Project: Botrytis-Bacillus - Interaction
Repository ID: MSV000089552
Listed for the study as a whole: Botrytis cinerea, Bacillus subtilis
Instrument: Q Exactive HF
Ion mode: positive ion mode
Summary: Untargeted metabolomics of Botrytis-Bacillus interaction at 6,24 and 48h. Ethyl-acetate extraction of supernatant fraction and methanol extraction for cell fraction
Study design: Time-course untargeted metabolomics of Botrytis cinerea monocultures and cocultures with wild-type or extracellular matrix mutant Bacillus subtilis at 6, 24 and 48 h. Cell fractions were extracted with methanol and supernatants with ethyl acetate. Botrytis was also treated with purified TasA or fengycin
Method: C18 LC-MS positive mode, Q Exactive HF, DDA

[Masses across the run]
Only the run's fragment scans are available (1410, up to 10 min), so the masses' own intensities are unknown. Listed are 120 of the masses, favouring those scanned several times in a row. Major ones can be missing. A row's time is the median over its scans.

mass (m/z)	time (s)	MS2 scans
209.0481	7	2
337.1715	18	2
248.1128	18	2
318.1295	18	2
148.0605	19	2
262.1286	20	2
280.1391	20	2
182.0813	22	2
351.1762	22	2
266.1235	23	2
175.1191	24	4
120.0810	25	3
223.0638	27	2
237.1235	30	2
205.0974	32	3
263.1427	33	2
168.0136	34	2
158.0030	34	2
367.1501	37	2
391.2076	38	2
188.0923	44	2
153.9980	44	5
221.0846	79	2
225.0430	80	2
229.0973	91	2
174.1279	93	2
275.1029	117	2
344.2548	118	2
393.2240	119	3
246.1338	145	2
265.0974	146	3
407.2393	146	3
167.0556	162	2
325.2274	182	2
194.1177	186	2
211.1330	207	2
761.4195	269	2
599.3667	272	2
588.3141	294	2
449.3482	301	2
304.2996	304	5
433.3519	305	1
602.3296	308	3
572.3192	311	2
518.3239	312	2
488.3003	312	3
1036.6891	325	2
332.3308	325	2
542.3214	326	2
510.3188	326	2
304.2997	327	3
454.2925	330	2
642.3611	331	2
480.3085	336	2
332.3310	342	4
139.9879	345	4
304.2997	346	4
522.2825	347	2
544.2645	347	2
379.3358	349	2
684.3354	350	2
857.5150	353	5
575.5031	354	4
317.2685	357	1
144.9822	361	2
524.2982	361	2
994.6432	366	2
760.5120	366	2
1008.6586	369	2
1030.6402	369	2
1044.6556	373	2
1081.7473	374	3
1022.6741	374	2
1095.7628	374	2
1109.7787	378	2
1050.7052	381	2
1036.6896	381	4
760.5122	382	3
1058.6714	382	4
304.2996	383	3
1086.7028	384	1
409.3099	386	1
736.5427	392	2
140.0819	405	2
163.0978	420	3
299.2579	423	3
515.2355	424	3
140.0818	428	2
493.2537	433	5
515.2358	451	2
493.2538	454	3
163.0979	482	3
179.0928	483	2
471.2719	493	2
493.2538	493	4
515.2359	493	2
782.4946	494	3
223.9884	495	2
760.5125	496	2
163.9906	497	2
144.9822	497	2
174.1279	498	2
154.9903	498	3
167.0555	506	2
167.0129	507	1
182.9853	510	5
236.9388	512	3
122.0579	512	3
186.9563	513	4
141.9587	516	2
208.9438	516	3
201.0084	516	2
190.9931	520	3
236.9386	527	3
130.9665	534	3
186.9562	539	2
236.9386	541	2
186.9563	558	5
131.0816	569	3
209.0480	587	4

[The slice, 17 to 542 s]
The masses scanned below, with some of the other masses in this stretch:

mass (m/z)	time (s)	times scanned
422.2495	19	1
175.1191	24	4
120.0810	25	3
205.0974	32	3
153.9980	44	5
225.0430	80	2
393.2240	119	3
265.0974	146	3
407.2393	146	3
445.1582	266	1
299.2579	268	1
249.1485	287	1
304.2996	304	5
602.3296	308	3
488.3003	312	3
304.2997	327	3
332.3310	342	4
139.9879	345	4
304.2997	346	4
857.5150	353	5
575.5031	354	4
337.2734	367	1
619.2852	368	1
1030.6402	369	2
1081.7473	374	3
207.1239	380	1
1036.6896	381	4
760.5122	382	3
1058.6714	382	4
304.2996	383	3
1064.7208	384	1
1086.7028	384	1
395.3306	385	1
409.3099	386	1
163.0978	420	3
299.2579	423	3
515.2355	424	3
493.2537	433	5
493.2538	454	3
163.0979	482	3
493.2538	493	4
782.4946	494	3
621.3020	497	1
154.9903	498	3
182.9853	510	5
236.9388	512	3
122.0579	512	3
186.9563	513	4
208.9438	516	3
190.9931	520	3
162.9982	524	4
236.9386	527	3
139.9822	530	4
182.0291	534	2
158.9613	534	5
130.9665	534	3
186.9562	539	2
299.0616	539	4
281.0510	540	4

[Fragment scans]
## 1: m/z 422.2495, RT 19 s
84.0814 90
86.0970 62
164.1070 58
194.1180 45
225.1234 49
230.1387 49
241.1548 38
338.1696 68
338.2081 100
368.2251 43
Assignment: Formula candidates: C18H36N3O8+ 0.44. Low-mass fragments fit 164.1070 C10H14NO+, 86.0970 C5H12N+, 84.0814 C5H10N+. Often a marker: 86.0970 (leucine or isoleucine immonium), 84.0814 (lysine or pipecolate immonium); isomers are possible.

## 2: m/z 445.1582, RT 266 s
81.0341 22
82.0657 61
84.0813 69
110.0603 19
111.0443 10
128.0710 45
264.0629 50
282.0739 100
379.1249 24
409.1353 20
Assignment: Formula candidates: C20H26N2NaO8+ 0.43. Low-mass fragments fit 128.0710 C6H10NO2+, 111.0443 C6H7O2+, 110.0603 C6H8NO+, 84.0813 C5H10N+, 82.0657 C5H8N+, 81.0341 C5H5O+. Often a marker: 84.0813 (lysine or pipecolate immonium); isomers are possible.

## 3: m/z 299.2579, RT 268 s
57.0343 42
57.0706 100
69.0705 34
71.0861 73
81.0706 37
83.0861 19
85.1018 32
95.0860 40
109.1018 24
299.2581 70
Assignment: Probably MG 15:0, C18H36O4, as [M+H-H2O]+. Estimated probability 0.81.
Annotated peaks: m/z 299.2581 C18H35O3+ (precursor) | m/z 109.1018 C8H13+ (C10H22O3 lost) | m/z 95.0860 C7H11+ | m/z 85.1018 C6H13+ | m/z 83.0861 C6H11+ | m/z 81.0706 C6H9+ | m/z 71.0861 C5H11+ | m/z 69.0705 C5H9+ | m/z 57.0706 C4H9+ | m/z 57.0343 C3H5O+

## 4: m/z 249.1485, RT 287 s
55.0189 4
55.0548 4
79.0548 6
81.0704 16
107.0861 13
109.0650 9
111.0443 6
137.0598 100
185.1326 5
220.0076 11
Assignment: Ion C15H21O3+, likely [M+H]+ of C15H20O3; structure open. Estimated probability 0.85.
Annotated peaks: m/z 185.1326 C14H17+ (CH2O2 + H2O lost) | m/z 137.0598 C8H9O2+ (C7H12O lost) | m/z 111.0443 C6H7O2+ (C9H14O lost) | m/z 109.0650 C7H9O+ (C8H12O2 lost) | m/z 107.0861 C8H11+ (C7H10O3 lost) | m/z 81.0704 C6H9+ (C9H12O3 lost) | m/z 79.0548 C6H7+ (C9H14O3 lost) | m/z 55.0548 C4H7+ (C11H14O3 lost)

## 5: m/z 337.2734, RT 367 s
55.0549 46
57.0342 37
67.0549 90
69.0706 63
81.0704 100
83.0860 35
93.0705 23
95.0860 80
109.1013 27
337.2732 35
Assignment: Probably MG 18:2, C21H38O4, as [M+H-H2O]+. Estimated probability 0.70.
Annotated peaks: m/z 337.2732 C21H37O3+ (precursor) | m/z 109.1013 C8H13+ | m/z 95.0860 C7H11+ | m/z 93.0705 C7H9+ | m/z 83.0860 C6H11+ | m/z 81.0704 C6H9+ | m/z 69.0706 C5H9+ | m/z 67.0549 C5H7+ | m/z 57.0342 C3H5O+ | m/z 55.0549 C4H7+

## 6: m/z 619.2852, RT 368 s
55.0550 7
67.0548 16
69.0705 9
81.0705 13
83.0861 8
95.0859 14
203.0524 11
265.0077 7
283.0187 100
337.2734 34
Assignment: Probably LPI 18:2, C27H49O12P, as [M+Na]+. Estimated probability 0.89.
Annotated peaks: m/z 337.2734 C21H37O3+ | m/z 283.0187 C6H13NaO9P+ | m/z 203.0524 C6H12NaO6+ | m/z 95.0859 C7H11+ | m/z 83.0861 C6H11+ | m/z 81.0705 C6H9+ | m/z 69.0705 C5H9+ | m/z 67.0548 C5H7+ | m/z 55.0550 C4H7+

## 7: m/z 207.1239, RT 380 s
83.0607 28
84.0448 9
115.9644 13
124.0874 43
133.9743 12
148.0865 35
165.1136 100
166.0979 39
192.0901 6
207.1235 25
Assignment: Composition C10H15N4O+; not identified further. Estimated probability 1.00.
Annotated peaks: m/z 207.1235 C10H15N4O+ (precursor) | m/z 166.0979 C8H12N3O+ (C2H3N lost) | m/z 165.1136 C8H13N4+ (C2H2O lost) | m/z 148.0865 C8H10N3+ (C2H5NO lost) | m/z 124.0874 C6H10N3+ (C4H5NO lost) | m/z 84.0448 C4H6NO+ (C6H9N3 lost) | m/z 83.0607 C4H7N2+ (C6H8N2O lost)

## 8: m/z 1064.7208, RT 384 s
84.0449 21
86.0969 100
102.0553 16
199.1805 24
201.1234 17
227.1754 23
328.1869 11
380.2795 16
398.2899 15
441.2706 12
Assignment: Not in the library, but it fragments like Surfactin B (CC(C)CCCCCCCCC1CC(=O)NC(CCC(=O)O)C(=O)NC(CC(C)C)C(=O)NC(CC(C)C)C(=O)NC(C(C)C)C(=O)NC(CC(=O)O)C(=O)NC(CC(C)C)C(=O)NC(CC(C)C)C(=O)O1) offset by +42.0470 = +C3H6. So [M+H]+ of C55H97N7O13. Probably C3H6 more (longer chain); the site is not known.
Annotated peaks: m/z 380.2795 C22H38NO4+ | m/z 328.1869 C15H26N3O5+ | m/z 227.1754 C12H23N2O2+ | m/z 201.1234 C9H17N2O3+ | m/z 199.1805 C11H23N2O+ | m/z 102.0553 C4H8NO2+ | m/z 86.0969 C5H12N+ | m/z 84.0449 C4H6NO+

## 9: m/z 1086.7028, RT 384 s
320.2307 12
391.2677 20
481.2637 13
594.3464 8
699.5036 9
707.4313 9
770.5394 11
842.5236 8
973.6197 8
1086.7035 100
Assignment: Comes out with scan 8, and the two masses fit one molecule, C55H97N7O13, as [M+H]+ there and [M+Na]+ here. The ion is then C55H97N7NaO13+.
Annotated peaks: m/z 1086.7035 C55H97N7NaO13+ (precursor) | m/z 973.6197 C49H86N6NaO12+ (C6H11NO lost)

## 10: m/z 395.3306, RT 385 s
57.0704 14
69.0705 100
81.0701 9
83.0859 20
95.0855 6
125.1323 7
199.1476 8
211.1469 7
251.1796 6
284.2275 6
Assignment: Composition C28H43O+; not identified further. Estimated probability 0.98. Likely class: Steroids and steroid derivatives.
Annotated peaks: m/z 251.1796 C19H23+ (C9H20O lost) | m/z 125.1323 C9H17+ | m/z 95.0855 C7H11+ | m/z 83.0859 C6H11+ | m/z 81.0701 C6H9+ | m/z 69.0705 C5H9+ | m/z 57.0704 C4H9+

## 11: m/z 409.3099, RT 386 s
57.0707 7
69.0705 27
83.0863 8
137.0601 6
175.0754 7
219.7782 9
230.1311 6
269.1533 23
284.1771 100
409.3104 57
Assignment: Composition C28H41O2+; not identified further. Estimated probability 0.95.
Candidates for C28H40O2 [M+H]+, with the chance of each: ganodesterone, CC(C)C(C)C=CC(C)C1CCC2C3=CC(=O)C4=CC(=O)CCC4(C)C3CCC21C, p=0.11 | CC(C)C(C)C=CC(C)C1CCC2=C3C(=O)C=C4CC(=O)CCC4(C)C3CCC21C (in silico), p=0.06 | none of these, p=0.83
Annotated peaks: m/z 409.3104 C28H41O2+ (precursor) | m/z 284.1771 C19H24O2+• | m/z 269.1533 C18H21O2+ (C10H20 lost) | m/z 175.0754 C11H11O2+ | m/z 137.0601 C8H9O2+ | m/z 83.0863 C6H11+ | m/z 69.0705 C5H9+ | m/z 57.0707 C4H9+

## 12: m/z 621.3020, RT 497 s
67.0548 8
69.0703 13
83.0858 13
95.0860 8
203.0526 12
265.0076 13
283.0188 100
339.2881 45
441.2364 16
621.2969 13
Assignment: Ion C27H51NaO12P+, likely [M+Na]+ of C27H51O12P; structure open. Estimated probability 0.98. Likely class: Glycerophospholipids.
Annotated peaks: m/z 621.2969 C27H51NaO12P+ (precursor) | m/z 339.2881 C19H40NaO3+ | m/z 283.0188 C6H13NaO9P+ | m/z 203.0526 C6H12NaO6+ | m/z 95.0860 C7H11+ | m/z 83.0858 C6H11+ | m/z 69.0703 C5H9+ | m/z 67.0548 C5H7+

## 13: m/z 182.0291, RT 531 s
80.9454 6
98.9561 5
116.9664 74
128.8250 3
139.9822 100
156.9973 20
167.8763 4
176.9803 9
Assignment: Likely inorganic or metal-containing ion. Estimated probability 0.80.

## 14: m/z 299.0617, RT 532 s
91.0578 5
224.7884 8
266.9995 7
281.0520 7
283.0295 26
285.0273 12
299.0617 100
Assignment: Ion formula probably C12H16N2O3PS+. This scan alone may not settle the call.

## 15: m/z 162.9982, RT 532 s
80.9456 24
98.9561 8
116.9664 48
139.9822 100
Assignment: Likely inorganic or metal-containing ion. Estimated probability 0.80.

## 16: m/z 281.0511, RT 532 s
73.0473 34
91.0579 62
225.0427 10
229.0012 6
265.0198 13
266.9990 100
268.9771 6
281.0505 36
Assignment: Likely siloxane background ion. Estimated probability 0.95.

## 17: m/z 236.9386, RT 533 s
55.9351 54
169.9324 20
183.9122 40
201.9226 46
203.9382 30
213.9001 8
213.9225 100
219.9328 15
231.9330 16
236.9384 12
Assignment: Likely inorganic or metal-containing ion. Estimated probability 0.80.

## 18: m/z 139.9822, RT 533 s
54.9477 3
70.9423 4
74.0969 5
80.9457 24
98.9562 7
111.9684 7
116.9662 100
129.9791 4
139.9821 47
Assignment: Likely inorganic or metal-containing ion. Estimated probability 0.80.

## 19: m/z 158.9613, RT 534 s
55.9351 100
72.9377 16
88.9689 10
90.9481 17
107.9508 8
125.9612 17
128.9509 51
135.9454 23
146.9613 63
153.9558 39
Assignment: Likely salt cluster ion. Estimated probability 0.80.

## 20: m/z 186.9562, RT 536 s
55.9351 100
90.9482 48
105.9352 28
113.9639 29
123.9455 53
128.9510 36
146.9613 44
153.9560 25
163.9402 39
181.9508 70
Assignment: Likely inorganic or metal-containing ion. Estimated probability 0.80.

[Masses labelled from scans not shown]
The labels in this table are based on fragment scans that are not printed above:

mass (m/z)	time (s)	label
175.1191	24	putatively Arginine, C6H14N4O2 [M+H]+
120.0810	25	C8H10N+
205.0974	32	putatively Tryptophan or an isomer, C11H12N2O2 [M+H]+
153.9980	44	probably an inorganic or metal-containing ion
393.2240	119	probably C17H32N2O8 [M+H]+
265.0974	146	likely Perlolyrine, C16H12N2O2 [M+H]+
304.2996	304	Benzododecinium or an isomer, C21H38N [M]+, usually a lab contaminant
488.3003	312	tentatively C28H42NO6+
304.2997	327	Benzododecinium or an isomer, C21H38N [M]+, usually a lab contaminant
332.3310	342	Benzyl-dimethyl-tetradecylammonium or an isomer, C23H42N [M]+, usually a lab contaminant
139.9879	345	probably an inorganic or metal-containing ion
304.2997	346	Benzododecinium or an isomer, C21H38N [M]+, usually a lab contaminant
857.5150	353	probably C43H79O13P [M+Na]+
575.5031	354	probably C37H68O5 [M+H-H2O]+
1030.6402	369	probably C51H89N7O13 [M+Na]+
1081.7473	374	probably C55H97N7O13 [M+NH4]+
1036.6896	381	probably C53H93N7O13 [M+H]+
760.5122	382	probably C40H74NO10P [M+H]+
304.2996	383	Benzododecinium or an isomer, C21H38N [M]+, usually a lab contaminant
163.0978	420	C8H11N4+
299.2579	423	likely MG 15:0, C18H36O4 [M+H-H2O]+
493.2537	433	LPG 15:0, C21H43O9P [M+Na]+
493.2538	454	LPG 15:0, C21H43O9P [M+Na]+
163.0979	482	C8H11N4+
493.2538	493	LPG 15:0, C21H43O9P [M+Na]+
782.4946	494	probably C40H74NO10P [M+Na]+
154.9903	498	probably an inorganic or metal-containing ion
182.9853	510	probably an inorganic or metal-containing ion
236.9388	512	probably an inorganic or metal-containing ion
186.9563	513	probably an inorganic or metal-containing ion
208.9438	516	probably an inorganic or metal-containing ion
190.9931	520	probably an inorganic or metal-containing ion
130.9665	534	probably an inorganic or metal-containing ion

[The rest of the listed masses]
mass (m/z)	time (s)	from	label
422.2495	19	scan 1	unlabelled
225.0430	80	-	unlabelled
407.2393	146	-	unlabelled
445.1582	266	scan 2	unlabelled
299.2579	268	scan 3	likely MG 15:0, C18H36O4 [M+H-H2O]+
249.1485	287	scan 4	probably C15H20O3 [M+H]+
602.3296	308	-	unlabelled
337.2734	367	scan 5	likely MG 18:2, C21H38O4 [M+H-H2O]+
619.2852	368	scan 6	likely LPI 18:2, C27H49O12P [M+Na]+
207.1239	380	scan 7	C10H15N4O+
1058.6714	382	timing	probably [M+Na]+ of the molecule that gives 1036.6896 (C53H93N7O13)
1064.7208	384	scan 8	probably C55H97N7O13 [M+H]+
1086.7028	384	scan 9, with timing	probably [M+Na]+ of the molecule that gives 1064.7208 (C55H97N7O13)
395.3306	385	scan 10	C28H43O+
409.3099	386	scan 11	C28H41O2+
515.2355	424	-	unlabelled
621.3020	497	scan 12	probably C27H51O12P [M+Na]+
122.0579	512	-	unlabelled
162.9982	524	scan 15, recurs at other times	probably an inorganic or metal-containing ion (perhaps background, or a peak's tail)
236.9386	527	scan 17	probably an inorganic or metal-containing ion
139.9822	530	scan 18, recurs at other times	probably an inorganic or metal-containing ion (perhaps background, or a peak's tail)
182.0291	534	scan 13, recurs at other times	probably an inorganic or metal-containing ion (perhaps background, or a peak's tail)
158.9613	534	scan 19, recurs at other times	probably a salt cluster ion (perhaps background, or a peak's tail)
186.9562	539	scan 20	probably an inorganic or metal-containing ion
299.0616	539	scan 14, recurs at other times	tentatively C12H16N2O3PS+ (perhaps background, or a peak's tail)
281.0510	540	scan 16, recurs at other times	probably a siloxane background ion (perhaps background, or a peak's tail)

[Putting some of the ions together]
- At 381 s, 2 masses probably come from one molecule, C53H93N7O13: 1036.6896 [M+H]+ and 1058.6714 [M+Na]+.
- At 384 s, 2 masses probably come from one molecule, C55H97N7O13: 1064.7208 [M+H]+ and 1086.7028 [M+Na]+.